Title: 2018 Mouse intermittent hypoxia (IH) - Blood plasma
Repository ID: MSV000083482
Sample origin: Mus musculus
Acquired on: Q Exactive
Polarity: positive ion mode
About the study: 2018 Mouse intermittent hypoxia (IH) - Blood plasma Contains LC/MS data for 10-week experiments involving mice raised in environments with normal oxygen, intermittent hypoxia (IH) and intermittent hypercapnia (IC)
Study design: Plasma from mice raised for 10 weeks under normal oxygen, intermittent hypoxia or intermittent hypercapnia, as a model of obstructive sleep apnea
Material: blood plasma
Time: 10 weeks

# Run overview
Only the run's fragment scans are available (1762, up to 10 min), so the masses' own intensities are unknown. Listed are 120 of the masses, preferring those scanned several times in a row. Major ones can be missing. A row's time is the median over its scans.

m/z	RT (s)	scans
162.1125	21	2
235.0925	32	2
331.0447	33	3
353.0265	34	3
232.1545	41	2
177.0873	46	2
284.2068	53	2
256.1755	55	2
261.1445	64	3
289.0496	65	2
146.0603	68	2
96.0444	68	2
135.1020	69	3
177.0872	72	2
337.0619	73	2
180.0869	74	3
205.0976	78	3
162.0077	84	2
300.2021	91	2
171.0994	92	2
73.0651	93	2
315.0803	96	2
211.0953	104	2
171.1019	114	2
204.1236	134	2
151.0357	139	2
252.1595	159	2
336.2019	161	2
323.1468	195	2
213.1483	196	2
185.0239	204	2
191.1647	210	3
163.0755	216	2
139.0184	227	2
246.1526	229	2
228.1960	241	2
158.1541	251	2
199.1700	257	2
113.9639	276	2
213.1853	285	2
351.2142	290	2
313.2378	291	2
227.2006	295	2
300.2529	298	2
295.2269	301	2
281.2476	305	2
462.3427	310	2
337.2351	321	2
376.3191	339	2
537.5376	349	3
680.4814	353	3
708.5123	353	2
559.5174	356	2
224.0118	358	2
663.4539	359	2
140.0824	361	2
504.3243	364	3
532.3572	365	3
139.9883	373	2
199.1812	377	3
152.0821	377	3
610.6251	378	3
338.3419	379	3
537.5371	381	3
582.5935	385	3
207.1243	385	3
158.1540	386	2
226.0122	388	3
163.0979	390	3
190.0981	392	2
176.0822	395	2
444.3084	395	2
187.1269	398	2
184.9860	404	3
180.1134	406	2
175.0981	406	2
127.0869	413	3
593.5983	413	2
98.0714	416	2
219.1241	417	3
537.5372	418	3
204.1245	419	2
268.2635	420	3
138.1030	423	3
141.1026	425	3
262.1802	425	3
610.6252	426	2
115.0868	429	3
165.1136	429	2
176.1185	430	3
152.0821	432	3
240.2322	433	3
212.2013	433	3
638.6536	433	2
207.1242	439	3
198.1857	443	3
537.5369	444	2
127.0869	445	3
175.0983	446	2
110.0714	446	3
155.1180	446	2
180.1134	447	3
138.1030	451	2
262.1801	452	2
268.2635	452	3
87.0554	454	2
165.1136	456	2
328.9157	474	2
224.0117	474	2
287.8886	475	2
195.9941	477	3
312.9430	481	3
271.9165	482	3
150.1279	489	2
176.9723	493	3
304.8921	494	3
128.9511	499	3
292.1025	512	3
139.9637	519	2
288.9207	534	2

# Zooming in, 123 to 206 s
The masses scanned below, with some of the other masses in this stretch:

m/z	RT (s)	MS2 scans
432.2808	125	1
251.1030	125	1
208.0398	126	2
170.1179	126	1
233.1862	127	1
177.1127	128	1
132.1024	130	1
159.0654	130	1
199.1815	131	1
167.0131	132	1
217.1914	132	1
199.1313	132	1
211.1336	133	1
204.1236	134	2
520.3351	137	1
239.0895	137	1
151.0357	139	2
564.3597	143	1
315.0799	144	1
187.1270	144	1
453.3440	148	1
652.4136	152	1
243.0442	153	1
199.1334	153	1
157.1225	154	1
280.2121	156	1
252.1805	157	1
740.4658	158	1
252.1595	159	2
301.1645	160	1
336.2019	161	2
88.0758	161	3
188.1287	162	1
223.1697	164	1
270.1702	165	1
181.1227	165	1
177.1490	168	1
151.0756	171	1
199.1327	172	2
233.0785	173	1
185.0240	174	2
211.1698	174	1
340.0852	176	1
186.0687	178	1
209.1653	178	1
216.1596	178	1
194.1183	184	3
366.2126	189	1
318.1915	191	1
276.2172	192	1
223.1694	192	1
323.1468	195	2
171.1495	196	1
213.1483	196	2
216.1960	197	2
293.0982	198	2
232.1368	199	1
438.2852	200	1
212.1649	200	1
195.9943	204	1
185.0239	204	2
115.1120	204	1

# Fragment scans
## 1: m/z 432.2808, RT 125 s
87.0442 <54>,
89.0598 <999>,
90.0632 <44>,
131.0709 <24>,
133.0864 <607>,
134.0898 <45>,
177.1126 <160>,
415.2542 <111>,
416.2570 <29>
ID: Likely Nonaethylene glycol, OCCOCCOCCOCCOCCOCCOCCOCCOCCO (C18H38O10, [M+NH4]+). Confidence 0.88.
Assigned peaks:
- m/z 87.0442 C4H7O2+
- m/z 89.0598 C4H9O2+
- m/z 133.0864 C6H13O3+
- m/z 177.1126 C8H17O4+
- m/z 415.2542 C18H39O10+
Chance of each structure for C18H38O10 [M+NH4]+:
- Nonaethylene glycol, OCCOCCOCCOCCOCCOCCOCCOCCOCCO (0.88)
- other (0.12)

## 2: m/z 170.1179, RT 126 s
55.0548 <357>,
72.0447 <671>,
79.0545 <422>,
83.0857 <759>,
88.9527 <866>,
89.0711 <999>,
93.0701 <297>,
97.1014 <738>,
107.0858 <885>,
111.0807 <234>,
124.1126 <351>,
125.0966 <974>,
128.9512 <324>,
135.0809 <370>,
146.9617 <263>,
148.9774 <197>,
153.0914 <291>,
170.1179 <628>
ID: The ion is C9H16NO2+. Confidence 1.00.
Assigned peaks:
- m/z 55.0548 C4H7+
- m/z 72.0447 C3H6NO+
- m/z 79.0545 C6H7+
- m/z 83.0857 C6H11+
- m/z 93.0701 C7H9+
- m/z 97.1014 C7H13+
- m/z 107.0858 C8H11+
- m/z 111.0807 C7H11O+
- m/z 124.1126 C8H14N+
- m/z 125.0966 C8H13O+
- m/z 135.0809 C9H11O+
- m/z 153.0914 C9H13O2+
- m/z 170.1179 precursor

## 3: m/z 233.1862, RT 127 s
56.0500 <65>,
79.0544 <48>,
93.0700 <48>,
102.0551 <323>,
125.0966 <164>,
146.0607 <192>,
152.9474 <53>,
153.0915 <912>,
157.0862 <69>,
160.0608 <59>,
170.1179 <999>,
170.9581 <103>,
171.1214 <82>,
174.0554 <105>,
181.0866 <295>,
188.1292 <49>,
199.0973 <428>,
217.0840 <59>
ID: Best ion formula, uncertain: C11H25N2O3+. Another ion of the same compound would help confirm this. Some main peaks are unassigned, so the spectrum may be mixed.

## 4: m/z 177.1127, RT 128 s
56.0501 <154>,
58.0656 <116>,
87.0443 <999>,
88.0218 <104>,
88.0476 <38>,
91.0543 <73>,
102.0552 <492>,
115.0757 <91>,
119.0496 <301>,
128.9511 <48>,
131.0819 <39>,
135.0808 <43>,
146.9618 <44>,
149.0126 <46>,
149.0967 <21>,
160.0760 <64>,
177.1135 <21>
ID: Ion C8H17O4+, likely [M+H]+ of C8H16O4; structure open. Some main peaks are unassigned, so the spectrum may be mixed.

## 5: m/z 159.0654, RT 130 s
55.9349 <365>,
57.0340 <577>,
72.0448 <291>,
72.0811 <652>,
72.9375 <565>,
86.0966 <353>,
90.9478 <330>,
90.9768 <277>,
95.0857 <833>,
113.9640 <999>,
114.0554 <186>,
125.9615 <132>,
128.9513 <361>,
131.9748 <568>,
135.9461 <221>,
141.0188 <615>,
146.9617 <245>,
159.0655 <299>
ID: Small ions: 114.0554 C5H8NO2+, 57.0340 C3H5O+. No formula scored well. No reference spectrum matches.

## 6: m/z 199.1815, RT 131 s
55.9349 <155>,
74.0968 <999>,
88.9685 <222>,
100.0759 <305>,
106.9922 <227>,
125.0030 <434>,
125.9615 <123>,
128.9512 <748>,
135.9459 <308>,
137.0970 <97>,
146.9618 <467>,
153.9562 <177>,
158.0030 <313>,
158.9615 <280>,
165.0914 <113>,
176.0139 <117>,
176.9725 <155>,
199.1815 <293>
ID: Small ions: 100.0759 C5H10NO+, 74.0968 C4H12N+. No formula scored well. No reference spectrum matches.

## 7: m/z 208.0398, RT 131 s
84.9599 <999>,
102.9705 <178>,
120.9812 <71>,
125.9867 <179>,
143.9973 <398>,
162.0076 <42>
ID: Likely calcium adduct ion: CaC7H10N3O2+. Confidence 0.80.

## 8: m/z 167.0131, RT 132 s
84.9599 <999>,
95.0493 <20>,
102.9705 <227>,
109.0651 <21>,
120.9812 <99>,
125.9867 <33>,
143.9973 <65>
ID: Likely inorganic or metal-containing ion. Confidence 0.80.

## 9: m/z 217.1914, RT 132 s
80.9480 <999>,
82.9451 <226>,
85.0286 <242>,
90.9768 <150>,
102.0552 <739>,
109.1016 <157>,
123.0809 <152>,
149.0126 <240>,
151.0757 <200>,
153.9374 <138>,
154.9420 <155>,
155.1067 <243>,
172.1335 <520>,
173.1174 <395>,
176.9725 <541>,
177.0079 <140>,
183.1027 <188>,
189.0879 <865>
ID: Neutral losses: C2H7N to 172.1335. Small ions: 172.1335 C9H18NO2+, 109.1016 C8H13+, 102.0552 C4H8NO2+. No formula scored well. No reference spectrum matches.

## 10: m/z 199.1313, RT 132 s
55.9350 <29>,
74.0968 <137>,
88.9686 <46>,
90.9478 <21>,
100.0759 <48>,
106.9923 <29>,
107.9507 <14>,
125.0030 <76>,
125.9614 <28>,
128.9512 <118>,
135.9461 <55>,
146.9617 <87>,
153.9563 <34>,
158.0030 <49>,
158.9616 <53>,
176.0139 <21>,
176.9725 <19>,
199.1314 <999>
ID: Small ions: 74.0968 C4H12N+. No formula scored well. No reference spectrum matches.

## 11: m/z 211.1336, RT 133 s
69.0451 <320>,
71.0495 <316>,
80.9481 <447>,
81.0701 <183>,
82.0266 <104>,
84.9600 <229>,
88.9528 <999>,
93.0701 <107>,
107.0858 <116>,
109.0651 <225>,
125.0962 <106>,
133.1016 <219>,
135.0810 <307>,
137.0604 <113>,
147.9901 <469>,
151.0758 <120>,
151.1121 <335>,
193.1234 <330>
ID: The ion is C12H19O3+.

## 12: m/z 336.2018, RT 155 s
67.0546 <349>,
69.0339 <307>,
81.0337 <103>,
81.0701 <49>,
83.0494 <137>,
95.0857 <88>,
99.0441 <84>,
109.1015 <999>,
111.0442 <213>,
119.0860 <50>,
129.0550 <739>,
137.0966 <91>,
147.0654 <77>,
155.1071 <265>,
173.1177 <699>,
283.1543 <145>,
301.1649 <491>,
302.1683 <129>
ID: Ion C15H30NO7+, likely [M+NH4]+ of C15H26O7; structure open. Confidence 0.99.
Assigned peaks:
- m/z 67.0546 C5H7+
- m/z 69.0339 C4H5O+
- m/z 81.0337 C5H5O+
- m/z 81.0701 C6H9+
- m/z 83.0494 C5H7O+
- m/z 95.0857 C7H11+
- m/z 99.0441 C5H7O2+
- m/z 109.1015 C8H13+
- m/z 111.0442 C6H7O2+
- m/z 119.0860 C9H11+
- m/z 129.0550 C6H9O3+
- m/z 137.0966 C9H13O+
- m/z 147.0654 C6H11O4+
- m/z 155.1071 C9H15O2+
- m/z 173.1177 C9H17O3+
- m/z 283.1543 C15H23O5+
- m/z 301.1649 C15H25O6+

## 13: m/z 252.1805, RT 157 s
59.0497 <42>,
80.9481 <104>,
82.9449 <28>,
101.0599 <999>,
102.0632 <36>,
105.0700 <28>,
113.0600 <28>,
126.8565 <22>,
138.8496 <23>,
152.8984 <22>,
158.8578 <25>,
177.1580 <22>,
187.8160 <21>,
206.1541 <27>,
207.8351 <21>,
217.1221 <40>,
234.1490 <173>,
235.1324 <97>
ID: Best ion formula, uncertain: C11H26NO5+. Another ion of the same compound would help confirm this. Confidence 0.87.
Assigned peaks:
- m/z 59.0497 C3H7O+
- m/z 101.0599 C5H9O2+

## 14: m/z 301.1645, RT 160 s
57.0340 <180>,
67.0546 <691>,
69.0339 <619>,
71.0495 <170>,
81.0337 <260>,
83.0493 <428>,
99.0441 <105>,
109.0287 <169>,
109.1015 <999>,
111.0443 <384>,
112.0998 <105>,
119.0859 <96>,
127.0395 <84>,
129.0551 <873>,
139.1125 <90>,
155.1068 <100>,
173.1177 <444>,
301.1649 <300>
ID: Elutes with scan 12, and the two masses fit one molecule, C15H26O7, as [M+NH4]+ there and [M+H-H2O]+ here. That would make the ion C15H25O6+.
Assigned peaks:
- m/z 57.0340 C3H5O+
- m/z 67.0546 C5H7+
- m/z 69.0339 C4H5O+
- m/z 71.0495 C4H7O+
- m/z 81.0337 C5H5O+
- m/z 83.0493 C5H7O+
- m/z 99.0441 C5H7O2+
- m/z 109.0287 C6H5O2+
- m/z 109.1015 C8H13+
- m/z 111.0443 C6H7O2+
- m/z 119.0859 C9H11+
- m/z 127.0395 C6H7O3+
- m/z 129.0551 C6H9O3+
- m/z 139.1125 C9H15O+
- m/z 155.1068 C9H15O2+
- m/z 173.1177 C9H17O3+
- m/z 301.1649 precursor

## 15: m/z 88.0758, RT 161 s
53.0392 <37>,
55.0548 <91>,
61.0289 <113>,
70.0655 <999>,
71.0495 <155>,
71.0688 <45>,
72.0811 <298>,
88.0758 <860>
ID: Ion C4H10NO+, likely [M+H]+ of C4H9NO; structure open. Confidence 0.94.
Assigned peaks:
- m/z 70.0655 C4H8N+
- m/z 71.0495 C4H7O+
- m/z 88.0758 precursor
Chance of each structure for C4H9NO [M+H]+:
- Isobutyramide, CC(C)C(N)=O (0.38)
- 3-aminobutan-2-one, CC(=O)C(C)N (0.05)
- other (0.57)

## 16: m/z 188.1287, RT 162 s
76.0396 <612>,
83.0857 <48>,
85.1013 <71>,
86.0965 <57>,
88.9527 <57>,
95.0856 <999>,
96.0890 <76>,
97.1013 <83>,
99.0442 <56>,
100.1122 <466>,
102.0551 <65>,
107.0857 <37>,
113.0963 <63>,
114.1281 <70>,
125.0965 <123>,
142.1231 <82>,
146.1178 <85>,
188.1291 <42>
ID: Ion C9H18NO3+, likely [M+H]+ of C9H17NO3; structure open. Confidence 0.96. Class: Carboxylic acids and derivatives.
Assigned peaks:
- m/z 76.0396 C2H6NO2+
- m/z 83.0857 C6H11+
- m/z 85.1013 C6H13+
- m/z 86.0965 C5H12N+
- m/z 95.0856 C7H11+
- m/z 97.1013 C7H13+
- m/z 99.0442 C5H7O2+
- m/z 100.1122 C6H14N+
- m/z 102.0551 C4H8NO2+
- m/z 113.0963 C7H13O+
- m/z 114.1281 C7H16N+
- m/z 125.0965 C8H13O+
- m/z 142.1231 C8H16NO+
- m/z 146.1178 C7H16NO2+
- m/z 188.1291 precursor
Chance of each structure for C9H17NO3 [M+H]+:
- N-Heptanoylglycine, CCCCCCC(=O)NCC(=O)O (0.46)
- 4-methylhexanoylglycine, CCC(C)CCC(=O)NCC(=O)O (0.14)
- CC(C)CCCC(=O)NCC(=O)O (in silico) (0.04)
- other (0.36)

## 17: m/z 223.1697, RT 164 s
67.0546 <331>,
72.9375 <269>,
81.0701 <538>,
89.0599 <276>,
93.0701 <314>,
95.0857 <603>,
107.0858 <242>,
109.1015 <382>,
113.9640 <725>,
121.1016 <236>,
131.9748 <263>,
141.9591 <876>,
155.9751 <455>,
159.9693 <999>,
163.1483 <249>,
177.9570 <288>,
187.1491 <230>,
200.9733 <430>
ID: Best ion formula, uncertain: C14H23O2+. Some main peaks are unassigned, so the spectrum may be mixed.

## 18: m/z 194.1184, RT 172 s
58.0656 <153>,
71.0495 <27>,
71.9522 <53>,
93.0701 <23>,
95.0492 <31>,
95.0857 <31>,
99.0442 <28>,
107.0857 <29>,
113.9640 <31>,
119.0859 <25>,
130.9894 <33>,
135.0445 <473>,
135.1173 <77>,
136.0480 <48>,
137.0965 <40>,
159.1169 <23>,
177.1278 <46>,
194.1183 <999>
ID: The ion is C11H16NO2+. Confidence 1.00.
Assigned peaks:
- m/z 58.0656 C3H8N+
- m/z 71.0495 C4H7O+
- m/z 93.0701 C7H9+
- m/z 95.0492 C6H7O+
- m/z 95.0857 C7H11+
- m/z 99.0442 C5H7O2+
- m/z 107.0857 C8H11+
- m/z 119.0859 C9H11+
- m/z 135.0445 C8H7O2+
- m/z 135.1173 C10H15+
- m/z 137.0965 C9H13O+
- m/z 194.1183 precursor

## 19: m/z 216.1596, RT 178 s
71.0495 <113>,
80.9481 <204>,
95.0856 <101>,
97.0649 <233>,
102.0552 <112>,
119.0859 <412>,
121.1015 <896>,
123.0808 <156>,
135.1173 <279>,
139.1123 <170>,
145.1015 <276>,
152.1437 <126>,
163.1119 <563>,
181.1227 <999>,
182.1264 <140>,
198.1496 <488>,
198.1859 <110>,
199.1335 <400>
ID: The ion is C11H22NO3+. Confidence 1.00.
Assigned peaks:
- m/z 71.0495 C4H7O+
- m/z 95.0856 C7H11+
- m/z 97.0649 C6H9O+
- m/z 119.0859 C9H11+
- m/z 121.1015 C9H13+
- m/z 123.0808 C8H11O+
- m/z 135.1173 C10H15+
- m/z 139.1123 C9H15O+
- m/z 145.1015 C11H13+
- m/z 152.1437 C10H18N+
- m/z 163.1119 C11H15O+
- m/z 181.1227 C11H17O2+
- m/z 198.1496 C11H20NO2+
- m/z 199.1335 C11H19O3+

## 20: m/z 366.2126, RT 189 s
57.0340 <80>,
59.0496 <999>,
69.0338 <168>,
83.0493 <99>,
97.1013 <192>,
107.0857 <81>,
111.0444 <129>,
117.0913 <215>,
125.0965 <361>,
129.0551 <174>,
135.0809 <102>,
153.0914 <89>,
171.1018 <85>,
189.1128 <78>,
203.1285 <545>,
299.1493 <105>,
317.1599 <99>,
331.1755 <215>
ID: Ion C16H32NO8+, likely [M+NH4]+ of C16H28O8; structure open. Confidence 0.98.
Assigned peaks:
- m/z 57.0340 C3H5O+
- m/z 59.0496 C3H7O+
- m/z 69.0338 C4H5O+
- m/z 83.0493 C5H7O+
- m/z 97.1013 C7H13+
- m/z 107.0857 C8H11+
- m/z 111.0444 C6H7O2+
- m/z 117.0913 C6H13O2+
- m/z 125.0965 C8H13O+
- m/z 129.0551 C6H9O3+
- m/z 135.0809 C9H11O+
- m/z 153.0914 C9H13O2+
- m/z 171.1018 C9H15O3+
- m/z 189.1128 C9H17O4+
- m/z 203.1285 C10H19O4+
- m/z 299.1493 C15H23O6+
- m/z 317.1599 C15H25O7+
- m/z 331.1755 C16H27O7+

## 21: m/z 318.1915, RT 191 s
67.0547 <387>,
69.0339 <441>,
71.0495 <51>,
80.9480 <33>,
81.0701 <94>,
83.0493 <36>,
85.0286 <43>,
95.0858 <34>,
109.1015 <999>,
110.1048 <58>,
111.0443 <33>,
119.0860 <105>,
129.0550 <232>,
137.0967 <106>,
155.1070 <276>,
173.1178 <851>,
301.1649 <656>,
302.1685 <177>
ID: Ion C15H28NO6+, likely [M+NH4]+ of C15H24O6; structure open. Confidence 0.99.
Assigned peaks:
- m/z 67.0547 C5H7+
- m/z 69.0339 C4H5O+
- m/z 71.0495 C4H7O+
- m/z 81.0701 C6H9+
- m/z 85.0286 C4H5O2+
- m/z 109.1015 C8H13+
- m/z 119.0860 C9H11+
- m/z 129.0550 C6H9O3+
- m/z 137.0967 C9H13O+
- m/z 155.1070 C9H15O2+
- m/z 173.1178 C9H17O3+
- m/z 301.1649 C15H25O6+

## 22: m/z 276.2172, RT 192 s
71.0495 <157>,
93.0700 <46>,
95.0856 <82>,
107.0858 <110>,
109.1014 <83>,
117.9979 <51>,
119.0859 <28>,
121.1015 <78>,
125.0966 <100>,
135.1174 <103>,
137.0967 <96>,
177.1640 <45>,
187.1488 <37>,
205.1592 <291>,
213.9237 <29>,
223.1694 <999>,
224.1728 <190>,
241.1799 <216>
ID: Ion C14H30NO4+, likely [M+NH4]+ of C14H26O4; structure open. Confidence 0.98.
Assigned peaks:
- m/z 71.0495 C4H7O+
- m/z 93.0700 C7H9+
- m/z 95.0856 C7H11+
- m/z 107.0858 C8H11+
- m/z 109.1014 C8H13+
- m/z 121.1015 C9H13+
- m/z 125.0966 C8H13O+
- m/z 135.1174 C10H15+
- m/z 137.0967 C9H13O+
- m/z 177.1640 C13H21+
- m/z 205.1592 C14H21O+
- m/z 223.1694 C14H23O2+
- m/z 241.1799 C14H25O3+

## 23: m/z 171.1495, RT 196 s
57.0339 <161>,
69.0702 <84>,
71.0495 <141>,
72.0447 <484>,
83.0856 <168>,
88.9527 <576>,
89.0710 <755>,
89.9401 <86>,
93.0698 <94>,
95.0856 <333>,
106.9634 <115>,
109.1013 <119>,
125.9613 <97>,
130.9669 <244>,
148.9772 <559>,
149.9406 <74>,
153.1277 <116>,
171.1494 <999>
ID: The ion is C9H19N2O+. Confidence 0.96.
Assigned peaks:
- m/z 57.0339 C3H5O+
- m/z 69.0702 C5H9+
- m/z 71.0495 C4H7O+
- m/z 72.0447 C3H6NO+
- m/z 83.0856 C6H11+
- m/z 89.0710 C3H9N2O+
- m/z 93.0698 C7H9+
- m/z 95.0856 C7H11+
- m/z 109.1013 C8H13+
- m/z 171.1494 precursor
Chance of each structure for C9H18N2O [M+H]+:
- 3-Cyclohexyl-1,1-dimethylurea, CN(C)C(=O)NC1CCCCC1 (0.37)
- other (0.63)

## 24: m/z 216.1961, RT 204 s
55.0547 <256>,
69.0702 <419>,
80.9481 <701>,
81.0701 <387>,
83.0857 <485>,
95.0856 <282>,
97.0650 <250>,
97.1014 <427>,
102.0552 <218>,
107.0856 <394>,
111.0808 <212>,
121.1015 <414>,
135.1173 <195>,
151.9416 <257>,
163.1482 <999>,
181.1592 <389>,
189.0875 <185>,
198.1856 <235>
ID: The ion is C12H26NO2+. Confidence 1.00.
Assigned peaks:
- m/z 55.0547 C4H7+
- m/z 69.0702 C5H9+
- m/z 81.0701 C6H9+
- m/z 83.0857 C6H11+
- m/z 95.0856 C7H11+
- m/z 97.0650 C6H9O+
- m/z 97.1014 C7H13+
- m/z 102.0552 C4H8NO2+
- m/z 107.0856 C8H11+
- m/z 111.0808 C7H11O+
- m/z 121.1015 C9H13+
- m/z 135.1173 C10H15+
- m/z 163.1482 C12H19+
- m/z 181.1592 C12H21O+
- m/z 198.1856 C12H24NO+
Chance of each structure for C12H25NO2 [M+H]+:
- 12-hydroxydodecanamide, NC(=O)CCCCCCCCCCCO (0.15)
- 3-hydroxydodecanamide, CCCCCCCCCC(O)CC(N)=O (0.07)
- other (0.78)

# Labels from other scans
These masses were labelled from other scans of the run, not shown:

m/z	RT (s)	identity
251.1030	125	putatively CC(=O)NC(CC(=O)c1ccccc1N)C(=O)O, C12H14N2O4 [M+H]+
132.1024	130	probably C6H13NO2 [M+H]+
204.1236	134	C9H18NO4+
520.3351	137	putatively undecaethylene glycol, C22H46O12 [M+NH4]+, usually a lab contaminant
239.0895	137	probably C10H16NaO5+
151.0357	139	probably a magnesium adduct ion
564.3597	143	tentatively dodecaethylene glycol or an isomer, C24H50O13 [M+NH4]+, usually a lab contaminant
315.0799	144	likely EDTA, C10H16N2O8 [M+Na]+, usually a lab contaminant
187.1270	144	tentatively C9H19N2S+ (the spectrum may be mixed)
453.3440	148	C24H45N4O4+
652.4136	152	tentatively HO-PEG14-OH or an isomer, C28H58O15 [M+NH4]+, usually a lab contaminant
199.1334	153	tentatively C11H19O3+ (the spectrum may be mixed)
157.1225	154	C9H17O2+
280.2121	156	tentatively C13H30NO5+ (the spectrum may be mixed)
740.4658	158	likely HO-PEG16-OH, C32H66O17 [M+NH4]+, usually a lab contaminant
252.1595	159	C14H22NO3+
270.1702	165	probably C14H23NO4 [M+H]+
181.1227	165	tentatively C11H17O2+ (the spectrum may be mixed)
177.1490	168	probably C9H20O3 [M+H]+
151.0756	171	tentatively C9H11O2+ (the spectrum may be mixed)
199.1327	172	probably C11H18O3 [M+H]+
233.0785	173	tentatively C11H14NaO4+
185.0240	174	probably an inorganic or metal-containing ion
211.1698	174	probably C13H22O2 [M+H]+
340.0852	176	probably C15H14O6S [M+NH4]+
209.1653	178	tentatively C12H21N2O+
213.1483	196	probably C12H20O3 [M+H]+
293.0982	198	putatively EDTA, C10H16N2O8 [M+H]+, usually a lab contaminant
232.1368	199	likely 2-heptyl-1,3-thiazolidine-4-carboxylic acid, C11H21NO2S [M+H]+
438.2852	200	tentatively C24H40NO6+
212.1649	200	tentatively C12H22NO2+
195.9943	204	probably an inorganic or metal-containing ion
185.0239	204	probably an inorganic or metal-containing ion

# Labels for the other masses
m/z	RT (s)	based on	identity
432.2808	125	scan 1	likely Nonaethylene glycol, C18H38O10 [M+NH4]+, usually a lab contaminant
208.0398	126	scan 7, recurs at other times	probably a calcium adduct ion (perhaps background, or a peak's tail)
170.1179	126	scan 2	C9H16NO2+
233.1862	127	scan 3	tentatively C11H25N2O3+ (the spectrum may be mixed)
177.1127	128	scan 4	probably C8H16O4 [M+H]+ (the spectrum may be mixed)
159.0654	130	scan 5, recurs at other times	unknown (perhaps background, or a peak's tail)
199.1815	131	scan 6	unknown
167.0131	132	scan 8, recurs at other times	probably an inorganic or metal-containing ion (perhaps background, or a peak's tail)
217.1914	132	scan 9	unknown
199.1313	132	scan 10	unknown
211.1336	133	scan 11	probably C12H19O3+
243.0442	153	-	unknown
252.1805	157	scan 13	tentatively C11H26NO5+
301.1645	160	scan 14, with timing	probably [M+H-H2O]+ of the molecule that gives 336.2019 (C15H26O7)
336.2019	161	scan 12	probably C15H26O7 [M+NH4]+
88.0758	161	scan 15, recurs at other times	probably C4H9NO [M+H]+ (perhaps background, or a peak's tail)
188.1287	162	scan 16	probably C9H17NO3 [M+H]+
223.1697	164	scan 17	tentatively C14H23O2+ (the spectrum may be mixed)
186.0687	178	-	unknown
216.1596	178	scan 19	C11H22NO3+
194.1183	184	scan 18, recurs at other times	C11H16NO2+ (perhaps background, or a peak's tail)
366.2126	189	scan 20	probably C16H28O8 [M+NH4]+
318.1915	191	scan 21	probably C15H24O6 [M+NH4]+
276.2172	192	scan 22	probably C14H26O4 [M+NH4]+
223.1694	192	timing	probably [M+H-2H2O]+ of the molecule that gives 276.2172 (C14H26O4)
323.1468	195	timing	probably [M+Na]+ of the molecule that gives 318.1915 (C15H24O6)
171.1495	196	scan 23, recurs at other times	C9H19N2O+ (perhaps background, or a peak's tail)
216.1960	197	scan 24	C12H26NO2+
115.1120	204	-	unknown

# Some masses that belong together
- At 161 s, 2 masses probably come from one molecule, C15H26O7: 336.2019 [M+NH4]+ and 301.1645 [M+H-H2O]+.
- At 191 s, 2 masses probably come from one molecule, C15H24O6: 318.1915 [M+NH4]+ and 323.1468 [M+Na]+.
- At 192 s, 2 masses probably come from one molecule, C14H26O4: 276.2172 [M+NH4]+ and 223.1694 [M+H-2H2O]+.